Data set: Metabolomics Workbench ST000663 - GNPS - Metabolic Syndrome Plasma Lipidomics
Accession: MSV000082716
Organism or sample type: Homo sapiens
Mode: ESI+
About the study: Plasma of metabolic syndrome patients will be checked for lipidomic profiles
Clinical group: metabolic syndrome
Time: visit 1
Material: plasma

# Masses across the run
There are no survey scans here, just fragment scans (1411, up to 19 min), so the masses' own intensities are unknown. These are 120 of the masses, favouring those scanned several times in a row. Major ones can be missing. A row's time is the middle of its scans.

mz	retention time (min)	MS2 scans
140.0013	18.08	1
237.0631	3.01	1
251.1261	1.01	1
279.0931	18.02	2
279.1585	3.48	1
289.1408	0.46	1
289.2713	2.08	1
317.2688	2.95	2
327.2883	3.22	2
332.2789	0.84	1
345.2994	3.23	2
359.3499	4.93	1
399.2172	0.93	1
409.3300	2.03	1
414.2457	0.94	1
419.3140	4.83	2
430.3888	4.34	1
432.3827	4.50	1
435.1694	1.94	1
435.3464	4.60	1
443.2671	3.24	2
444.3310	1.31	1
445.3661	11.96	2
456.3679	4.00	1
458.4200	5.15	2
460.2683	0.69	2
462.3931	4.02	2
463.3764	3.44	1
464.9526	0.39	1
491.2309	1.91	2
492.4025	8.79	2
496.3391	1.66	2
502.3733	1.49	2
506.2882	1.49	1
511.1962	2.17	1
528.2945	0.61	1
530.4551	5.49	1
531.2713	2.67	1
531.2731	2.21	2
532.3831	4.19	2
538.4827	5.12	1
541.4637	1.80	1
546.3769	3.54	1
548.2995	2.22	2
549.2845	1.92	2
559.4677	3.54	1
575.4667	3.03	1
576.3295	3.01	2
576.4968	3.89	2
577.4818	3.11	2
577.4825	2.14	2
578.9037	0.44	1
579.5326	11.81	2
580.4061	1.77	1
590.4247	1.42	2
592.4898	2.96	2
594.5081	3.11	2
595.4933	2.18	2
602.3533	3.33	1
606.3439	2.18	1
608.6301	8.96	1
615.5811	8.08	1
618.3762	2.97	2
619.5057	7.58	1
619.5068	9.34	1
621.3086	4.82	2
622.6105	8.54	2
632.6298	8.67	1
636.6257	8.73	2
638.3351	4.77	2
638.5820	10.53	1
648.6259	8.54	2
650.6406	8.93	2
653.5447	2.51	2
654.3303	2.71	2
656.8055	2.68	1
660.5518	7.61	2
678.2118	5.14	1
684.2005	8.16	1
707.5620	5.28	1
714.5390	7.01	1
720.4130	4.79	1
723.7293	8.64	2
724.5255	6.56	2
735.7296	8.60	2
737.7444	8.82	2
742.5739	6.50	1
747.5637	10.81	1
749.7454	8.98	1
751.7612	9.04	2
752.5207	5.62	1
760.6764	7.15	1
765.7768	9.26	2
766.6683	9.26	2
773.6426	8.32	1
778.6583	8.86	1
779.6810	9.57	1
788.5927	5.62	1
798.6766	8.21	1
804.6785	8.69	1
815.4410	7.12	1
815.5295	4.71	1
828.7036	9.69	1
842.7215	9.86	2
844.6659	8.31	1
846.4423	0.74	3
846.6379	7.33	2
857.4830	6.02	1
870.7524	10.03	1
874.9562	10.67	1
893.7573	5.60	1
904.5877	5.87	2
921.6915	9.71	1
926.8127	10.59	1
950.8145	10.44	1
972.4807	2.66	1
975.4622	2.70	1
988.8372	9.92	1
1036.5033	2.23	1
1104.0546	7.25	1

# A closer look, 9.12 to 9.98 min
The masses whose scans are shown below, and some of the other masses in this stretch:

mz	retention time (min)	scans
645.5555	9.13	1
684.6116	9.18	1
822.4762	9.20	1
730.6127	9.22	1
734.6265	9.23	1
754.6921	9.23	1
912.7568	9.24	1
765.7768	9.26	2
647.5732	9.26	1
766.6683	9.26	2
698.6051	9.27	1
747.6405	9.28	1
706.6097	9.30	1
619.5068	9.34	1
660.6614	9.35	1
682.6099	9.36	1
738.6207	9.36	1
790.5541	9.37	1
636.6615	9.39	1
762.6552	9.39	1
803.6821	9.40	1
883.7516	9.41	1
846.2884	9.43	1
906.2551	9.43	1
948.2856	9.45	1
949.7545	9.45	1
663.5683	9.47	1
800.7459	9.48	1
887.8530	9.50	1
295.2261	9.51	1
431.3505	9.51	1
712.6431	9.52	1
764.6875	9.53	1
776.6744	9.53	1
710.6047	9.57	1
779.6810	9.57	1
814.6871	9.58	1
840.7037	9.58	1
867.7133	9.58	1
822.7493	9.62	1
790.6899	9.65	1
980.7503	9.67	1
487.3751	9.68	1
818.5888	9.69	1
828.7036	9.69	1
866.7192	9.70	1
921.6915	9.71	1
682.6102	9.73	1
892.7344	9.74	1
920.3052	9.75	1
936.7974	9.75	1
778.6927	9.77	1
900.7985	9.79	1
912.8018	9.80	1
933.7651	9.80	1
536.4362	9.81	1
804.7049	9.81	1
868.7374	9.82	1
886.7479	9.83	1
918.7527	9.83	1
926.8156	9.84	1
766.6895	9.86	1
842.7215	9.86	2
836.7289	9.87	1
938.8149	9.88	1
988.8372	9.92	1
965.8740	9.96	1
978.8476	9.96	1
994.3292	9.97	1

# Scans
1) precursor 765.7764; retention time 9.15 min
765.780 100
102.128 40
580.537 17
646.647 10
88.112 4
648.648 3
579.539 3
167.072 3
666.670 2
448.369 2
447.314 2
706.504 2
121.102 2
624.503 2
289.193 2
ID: Low-mass fragments fit 102.128 C6H16N+, 88.112 C5H14N+. No confident formula. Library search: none.

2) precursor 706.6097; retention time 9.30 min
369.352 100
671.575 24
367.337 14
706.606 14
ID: Lipid CE 20:4;O (C47H76O3, [M+NH4]+); chains and positions are not fixed.
Peak formulas, by exact mass: 671.575 C47H75O2+; 369.352 C27H45+; 367.337 C27H43+

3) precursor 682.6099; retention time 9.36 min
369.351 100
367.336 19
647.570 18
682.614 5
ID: Lipid CE 18:2;O (C45H76O3, [M+NH4]+); chains and positions are not fixed.
Peak formulas, by exact mass: 682.614 C45H80NO3+ precursor; 369.351 C27H45+; 367.336 C27H43+

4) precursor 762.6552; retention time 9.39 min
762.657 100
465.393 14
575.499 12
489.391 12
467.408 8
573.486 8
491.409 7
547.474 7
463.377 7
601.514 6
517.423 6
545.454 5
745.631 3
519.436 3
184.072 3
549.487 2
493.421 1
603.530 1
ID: [M+NH4]+ of TG 44:3, C47H84O6 (rule-based lipid annotation).
Peak formulas, by exact mass: 762.657 C47H88NO6+ precursor; 745.631 C47H85O6+; 573.486 C37H65O4+; 549.487 C35H65O4+; 547.474 C35H63O4+; 545.454 C35H61O4+; 517.423 C33H57O4+; 491.409 C31H55O4+; 489.391 C31H53O4+; 467.408 C29H55O4+; 465.393 C29H53O4+; 463.377 C29H51O4+

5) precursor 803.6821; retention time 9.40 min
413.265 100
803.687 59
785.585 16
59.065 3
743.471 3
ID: Best ion formula, uncertain: C49H91N2O6+. This ion alone may not settle the call.
Peak formulas, by exact mass: 803.687 C49H91N2O6+ precursor; 413.265 C21H37N2O6+

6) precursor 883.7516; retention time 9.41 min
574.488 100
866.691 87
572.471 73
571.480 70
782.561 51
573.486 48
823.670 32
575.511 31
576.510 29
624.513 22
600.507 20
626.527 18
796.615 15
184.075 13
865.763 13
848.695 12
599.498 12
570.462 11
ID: Composition C56H100NO6+; not identified further. What was isolated is the M+1 isotope of that ion.

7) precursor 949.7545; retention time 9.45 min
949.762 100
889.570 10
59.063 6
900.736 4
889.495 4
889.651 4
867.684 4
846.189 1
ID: Best ion formula, uncertain: C59H101N2O7+. This ion alone may not settle the call.

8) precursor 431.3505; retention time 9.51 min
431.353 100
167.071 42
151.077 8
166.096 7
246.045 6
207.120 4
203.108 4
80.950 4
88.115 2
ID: Best ion formula, uncertain: C28H47O3+.
Peak formulas, by exact mass: 431.353 C28H47O3+ precursor; 203.108 C13H15O2+; 167.071 C9H11O3+

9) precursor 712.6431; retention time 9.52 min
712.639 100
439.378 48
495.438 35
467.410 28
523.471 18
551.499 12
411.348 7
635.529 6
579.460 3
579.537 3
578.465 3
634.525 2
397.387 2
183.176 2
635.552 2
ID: triacylglycerol; TG 40:0; C43H82O6; [M+NH4]+.
Peak formulas, by exact mass: 712.639 C43H86NO6+ precursor; 579.537 C37H71O4+; 523.471 C33H63O4+; 467.410 C29H55O4+; 439.378 C27H51O4+; 411.348 C25H47O4+; 183.176 C12H23O+

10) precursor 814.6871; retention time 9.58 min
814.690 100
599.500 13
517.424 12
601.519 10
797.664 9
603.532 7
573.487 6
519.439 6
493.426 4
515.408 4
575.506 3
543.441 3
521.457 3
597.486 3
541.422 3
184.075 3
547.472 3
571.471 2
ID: [M+NH4]+ of TG 48:5, C51H88O6 (rule-based lipid annotation).
Peak formulas, by exact mass: 814.690 C51H92NO6+ precursor; 797.664 C51H89O6+; 603.532 C39H71O4+; 601.519 C39H69O4+; 599.500 C39H67O4+; 597.486 C39H65O4+; 575.506 C37H67O4+; 573.487 C37H65O4+; 571.471 C37H63O4+; 547.472 C35H63O4+; 543.441 C35H59O4+; 541.422 C35H57O4+; 521.457 C33H61O4+; 519.439 C33H59O4+; 517.424 C33H57O4+; 515.408 C33H55O4+; 493.426 C31H57O4+

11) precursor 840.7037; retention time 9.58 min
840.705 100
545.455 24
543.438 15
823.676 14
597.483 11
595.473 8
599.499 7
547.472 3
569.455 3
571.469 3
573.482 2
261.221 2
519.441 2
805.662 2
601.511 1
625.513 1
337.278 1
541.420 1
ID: [M+NH4]+ of TG 50:6, C53H90O6 (rule-based lipid annotation).
Peak formulas, by exact mass: 840.705 C53H94NO6+ precursor; 595.473 C39H63O4+; 571.469 C37H63O4+; 569.455 C37H61O4+; 547.472 C35H63O4+; 545.455 C35H61O4+; 543.438 C35H59O4+; 519.441 C33H59O4+; 261.221 C18H29O+

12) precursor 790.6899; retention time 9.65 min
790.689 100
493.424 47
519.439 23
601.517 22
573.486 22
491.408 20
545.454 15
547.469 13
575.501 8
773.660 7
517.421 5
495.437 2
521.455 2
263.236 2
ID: Level 3: TG 46:3 | C49H88O6 | [M+NH4]+. Sum composition; the individual chains are not resolved.
Peak formulas, by exact mass: 790.689 C49H92NO6+ precursor; 601.517 C39H69O4+; 575.501 C37H67O4+; 573.486 C37H65O4+; 545.454 C35H61O4+; 519.439 C33H59O4+; 493.424 C31H57O4+; 491.408 C31H55O4+

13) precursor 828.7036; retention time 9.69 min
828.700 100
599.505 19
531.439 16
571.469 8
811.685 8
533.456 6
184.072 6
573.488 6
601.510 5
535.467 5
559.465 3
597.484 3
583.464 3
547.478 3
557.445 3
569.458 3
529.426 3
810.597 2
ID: Precursor ion composition C52H94NO6+; no structure assigned.
Peak formulas, by exact mass: 828.700 C52H94NO6+ precursor; 811.685 C52H91O6+; 599.505 C39H67O4+; 583.464 C37H61NO4+•; 573.488 C37H65O4+; 571.469 C37H63O4+; 569.458 C37H61O4+; 557.445 C35H59NO4+•; 533.456 C34H61O4+; 531.439 C34H59O4+; 529.426 C34H57O4+

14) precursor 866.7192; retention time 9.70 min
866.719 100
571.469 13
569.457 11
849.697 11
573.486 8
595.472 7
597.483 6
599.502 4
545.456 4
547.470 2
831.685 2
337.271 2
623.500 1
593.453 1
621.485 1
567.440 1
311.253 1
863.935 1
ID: Level 3: TG 52:7 | C55H92O6 | [M+NH4]+.
Peak formulas, by exact mass: 866.719 C55H96NO6+ precursor; 849.697 C55H93O6+; 831.685 C55H91O5+; 621.485 C41H65O4+; 599.502 C39H67O4+; 595.472 C39H63O4+; 573.486 C37H65O4+; 571.469 C37H63O4+; 569.457 C37H61O4+; 567.440 C37H59O4+; 547.470 C35H63O4+; 545.456 C35H61O4+

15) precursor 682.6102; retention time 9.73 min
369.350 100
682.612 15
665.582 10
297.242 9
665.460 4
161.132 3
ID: Lipid CE 18:2;O (C45H76O3, [M+NH4]+); chains and positions are not fixed.
Peak formulas, by exact mass: 682.612 C45H80NO3+ precursor; 369.350 C27H45+; 297.242 C18H33O3+

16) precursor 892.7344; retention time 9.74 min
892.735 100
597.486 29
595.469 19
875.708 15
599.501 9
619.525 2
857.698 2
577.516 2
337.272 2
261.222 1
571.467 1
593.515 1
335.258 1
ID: Level 3: TG 54:8 | C57H94O6 | [M+NH4]+.
Peak formulas, by exact mass: 892.735 C57H98NO6+ precursor; 875.708 C57H95O6+; 857.698 C57H93O5+; 599.501 C39H67O4+; 597.486 C39H65O4+; 595.469 C39H63O4+; 593.515 C37H69O5+; 577.516 C37H69O4+; 337.272 C21H37O3+; 261.222 C18H29O+

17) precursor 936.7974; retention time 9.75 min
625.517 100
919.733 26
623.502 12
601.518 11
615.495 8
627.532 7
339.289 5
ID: Lipid: TG 57:7 (C60H102O6, [M+NH4]+).
Peak formulas, by exact mass: 627.532 C41H71O4+; 625.517 C41H69O4+; 623.502 C41H67O4+; 615.495 C39H67O5+; 601.518 C39H69O4+; 339.289 C21H39O3+

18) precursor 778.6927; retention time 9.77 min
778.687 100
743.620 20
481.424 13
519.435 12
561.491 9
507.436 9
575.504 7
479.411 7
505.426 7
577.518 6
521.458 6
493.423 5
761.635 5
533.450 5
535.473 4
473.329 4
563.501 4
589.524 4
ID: Lipid: TG 45:2 (C48H88O6, [M+NH4]+).
Peak formulas, by exact mass: 778.687 C48H92NO6+ precursor; 589.524 C38H69O4+; 577.518 C37H69O4+; 575.504 C37H67O4+; 563.501 C36H67O4+; 561.491 C36H65O4+; 535.473 C34H63O4+; 521.458 C33H61O4+; 505.426 C32H57O4+; 493.423 C31H57O4+; 481.424 C30H57O4+; 479.411 C30H55O4+

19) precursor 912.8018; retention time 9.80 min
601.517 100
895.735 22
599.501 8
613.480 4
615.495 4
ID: Likely formula C58H102O6 ([M+NH4]+, ion C58H106NO6+).
Peak formulas, by exact mass: 613.480 C39H65O5+; 601.517 C39H69O4+; 599.501 C39H67O4+

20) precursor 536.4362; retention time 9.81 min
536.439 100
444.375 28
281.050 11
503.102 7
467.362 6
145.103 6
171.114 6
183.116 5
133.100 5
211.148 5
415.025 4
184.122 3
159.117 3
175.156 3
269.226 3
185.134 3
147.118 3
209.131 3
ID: Low-mass fragments fit 159.117 C12H15+, 147.118 C11H15+. No confident formula. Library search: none.

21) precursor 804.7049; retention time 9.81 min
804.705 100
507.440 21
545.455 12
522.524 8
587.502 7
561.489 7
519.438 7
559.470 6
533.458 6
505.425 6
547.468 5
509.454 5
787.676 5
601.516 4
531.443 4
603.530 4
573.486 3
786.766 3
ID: Composition C50H94NO6+; not identified further.
Peak formulas, by exact mass: 804.705 C50H94NO6+ precursor; 601.516 C39H69O4+; 587.502 C38H67O4+; 573.486 C37H65O4+; 561.489 C36H65O4+; 559.470 C36H63O4+; 545.455 C35H61O4+; 533.458 C34H61O4+; 531.443 C34H59O4+; 522.524 C34H68NO2+; 519.438 C33H59O4+; 509.454 C32H61O4+; 507.440 C32H59O4+; 505.425 C32H57O4+

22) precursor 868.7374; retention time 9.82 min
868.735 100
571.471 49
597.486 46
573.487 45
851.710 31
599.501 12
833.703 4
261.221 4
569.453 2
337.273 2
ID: Level 3: TG 52:6 | C55H94O6 | [M+NH4]+.
Peak formulas, by exact mass: 868.735 C55H98NO6+ precursor; 851.710 C55H95O6+; 833.703 C55H93O5+; 599.501 C39H67O4+; 597.486 C39H65O4+; 573.487 C37H65O4+; 571.471 C37H63O4+; 261.221 C18H29O+

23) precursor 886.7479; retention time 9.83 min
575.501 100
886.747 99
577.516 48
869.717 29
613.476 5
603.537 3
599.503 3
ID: Best ion formula, uncertain: C55H100NO7+.
Peak formulas, by exact mass: 886.747 C55H100NO7+ precursor; 577.516 C37H69O4+; 575.501 C37H67O4+

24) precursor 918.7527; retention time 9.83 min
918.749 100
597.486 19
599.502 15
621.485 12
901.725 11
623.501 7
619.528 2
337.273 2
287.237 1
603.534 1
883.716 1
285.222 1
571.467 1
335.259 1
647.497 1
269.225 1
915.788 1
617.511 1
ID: triacylglycerol; TG 56:9; C59H96O6; [M+NH4]+.
Peak formulas, by exact mass: 918.749 C59H100NO6+ precursor; 901.725 C59H97O6+; 883.716 C59H95O5+; 623.501 C41H67O4+; 621.485 C41H65O4+; 619.528 C39H71O5+; 603.534 C39H71O4+; 599.502 C39H67O4+; 597.486 C39H65O4+; 337.273 C21H37O3+; 335.259 C21H35O3+; 287.237 C20H31O+; 285.222 C20H29O+; 269.225 C20H29+

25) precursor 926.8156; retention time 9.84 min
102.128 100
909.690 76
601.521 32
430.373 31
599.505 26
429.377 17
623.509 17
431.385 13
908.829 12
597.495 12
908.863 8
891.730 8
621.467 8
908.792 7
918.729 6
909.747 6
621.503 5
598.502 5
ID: Composition C59H108NO6+; not identified further. Likely class: Glycerolipids.
Peak formulas, by exact mass: 623.509 C37H69NO6+•; 601.521 C39H69O4+; 599.505 C39H67O4+; 598.502 C35H68NO6+

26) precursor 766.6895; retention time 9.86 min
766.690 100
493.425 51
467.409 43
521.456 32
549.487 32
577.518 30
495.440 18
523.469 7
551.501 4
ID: Level 3: TG 44:1 | C47H88O6 | [M+NH4]+. Only the total of carbons and double bonds is known.
Peak formulas, by exact mass: 766.690 C47H92NO6+ precursor; 577.518 C37H69O4+; 551.501 C35H67O4+; 549.487 C35H65O4+; 523.469 C33H63O4+; 521.456 C33H61O4+; 495.440 C31H59O4+; 493.425 C31H57O4+; 467.409 C29H55O4+

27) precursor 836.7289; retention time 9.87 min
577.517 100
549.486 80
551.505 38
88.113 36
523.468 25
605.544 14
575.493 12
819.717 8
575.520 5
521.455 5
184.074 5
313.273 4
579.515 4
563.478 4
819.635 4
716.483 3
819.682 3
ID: Best ion formula, uncertain: C51H98NO7+.
Peak formulas, by exact mass: 577.517 C37H69O4+; 551.505 C35H67O4+; 549.486 C35H65O4+; 521.455 C33H61O4+; 313.273 C19H37O3+

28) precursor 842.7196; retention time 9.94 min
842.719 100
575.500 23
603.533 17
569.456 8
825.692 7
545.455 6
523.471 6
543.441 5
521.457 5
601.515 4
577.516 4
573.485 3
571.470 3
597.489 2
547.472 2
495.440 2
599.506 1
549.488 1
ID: [M+NH4]+ of TG 50:5, C53H92O6 (rule-based lipid annotation).
Peak formulas, by exact mass: 842.719 C53H96NO6+ precursor; 825.692 C53H93O6+; 603.533 C39H71O4+; 599.506 C39H67O4+; 597.489 C39H65O4+; 577.516 C37H69O4+; 575.500 C37H67O4+; 573.485 C37H65O4+; 571.470 C37H63O4+; 569.456 C37H61O4+; 549.488 C35H65O4+; 547.472 C35H63O4+; 545.455 C35H61O4+; 543.441 C35H59O4+; 523.471 C33H63O4+; 521.457 C33H61O4+; 495.440 C31H59O4+

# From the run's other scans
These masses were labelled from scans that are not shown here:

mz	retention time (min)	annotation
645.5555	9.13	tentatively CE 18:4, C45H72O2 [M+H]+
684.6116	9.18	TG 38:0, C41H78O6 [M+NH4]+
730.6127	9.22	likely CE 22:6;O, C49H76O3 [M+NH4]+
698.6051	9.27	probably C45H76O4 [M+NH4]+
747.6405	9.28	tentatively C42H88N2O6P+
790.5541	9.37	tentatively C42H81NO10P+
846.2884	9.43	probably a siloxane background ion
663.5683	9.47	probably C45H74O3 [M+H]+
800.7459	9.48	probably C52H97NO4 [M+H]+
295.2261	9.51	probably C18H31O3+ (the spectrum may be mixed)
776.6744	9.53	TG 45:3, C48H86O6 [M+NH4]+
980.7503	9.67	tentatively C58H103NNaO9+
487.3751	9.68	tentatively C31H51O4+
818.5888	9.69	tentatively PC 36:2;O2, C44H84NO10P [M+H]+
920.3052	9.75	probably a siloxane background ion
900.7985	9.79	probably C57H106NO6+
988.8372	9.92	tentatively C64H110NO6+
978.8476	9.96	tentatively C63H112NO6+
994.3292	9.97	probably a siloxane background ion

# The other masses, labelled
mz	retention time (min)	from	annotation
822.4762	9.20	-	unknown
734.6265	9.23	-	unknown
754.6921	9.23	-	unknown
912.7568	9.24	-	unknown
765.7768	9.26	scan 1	unknown
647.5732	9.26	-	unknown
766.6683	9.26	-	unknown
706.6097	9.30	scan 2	CE 20:4;O, C47H76O3 [M+NH4]+
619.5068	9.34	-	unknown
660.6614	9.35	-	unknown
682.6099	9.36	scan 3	CE 18:2;O, C45H76O3 [M+NH4]+
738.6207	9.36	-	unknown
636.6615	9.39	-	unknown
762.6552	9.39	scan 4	TG 44:3, C47H84O6 [M+NH4]+
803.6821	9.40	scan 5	tentatively C49H91N2O6+
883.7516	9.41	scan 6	perhaps an isotope peak of C56H100NO6+
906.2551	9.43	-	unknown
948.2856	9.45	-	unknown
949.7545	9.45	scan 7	tentatively C59H101N2O7+
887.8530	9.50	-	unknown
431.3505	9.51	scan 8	tentatively C28H47O3+
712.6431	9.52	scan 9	TG 40:0, C43H82O6 [M+NH4]+
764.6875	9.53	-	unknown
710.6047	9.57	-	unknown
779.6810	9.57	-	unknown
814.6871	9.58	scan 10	TG 48:5, C51H88O6 [M+NH4]+
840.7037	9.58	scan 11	TG 50:6, C53H90O6 [M+NH4]+
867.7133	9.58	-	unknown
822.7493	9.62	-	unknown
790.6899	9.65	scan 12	TG 46:3, C49H88O6 [M+NH4]+
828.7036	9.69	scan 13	C52H94NO6+
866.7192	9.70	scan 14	TG 52:7, C55H92O6 [M+NH4]+
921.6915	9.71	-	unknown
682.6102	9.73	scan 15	CE 18:2;O, C45H76O3 [M+NH4]+
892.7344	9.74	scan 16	TG 54:8, C57H94O6 [M+NH4]+
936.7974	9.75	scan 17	TG 57:7, C60H102O6 [M+NH4]+
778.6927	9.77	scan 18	TG 45:2, C48H88O6 [M+NH4]+
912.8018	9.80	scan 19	probably C58H102O6 [M+NH4]+
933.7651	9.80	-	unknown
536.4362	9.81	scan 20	unknown
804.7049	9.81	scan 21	C50H94NO6+
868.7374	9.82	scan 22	TG 52:6, C55H94O6 [M+NH4]+
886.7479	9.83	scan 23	tentatively C55H100NO7+
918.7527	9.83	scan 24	TG 56:9, C59H96O6 [M+NH4]+
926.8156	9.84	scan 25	C59H108NO6+
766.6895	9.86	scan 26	TG 44:1, C47H88O6 [M+NH4]+
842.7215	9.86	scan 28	TG 50:5, C53H92O6 [M+NH4]+
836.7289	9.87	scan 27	tentatively C51H98NO7+
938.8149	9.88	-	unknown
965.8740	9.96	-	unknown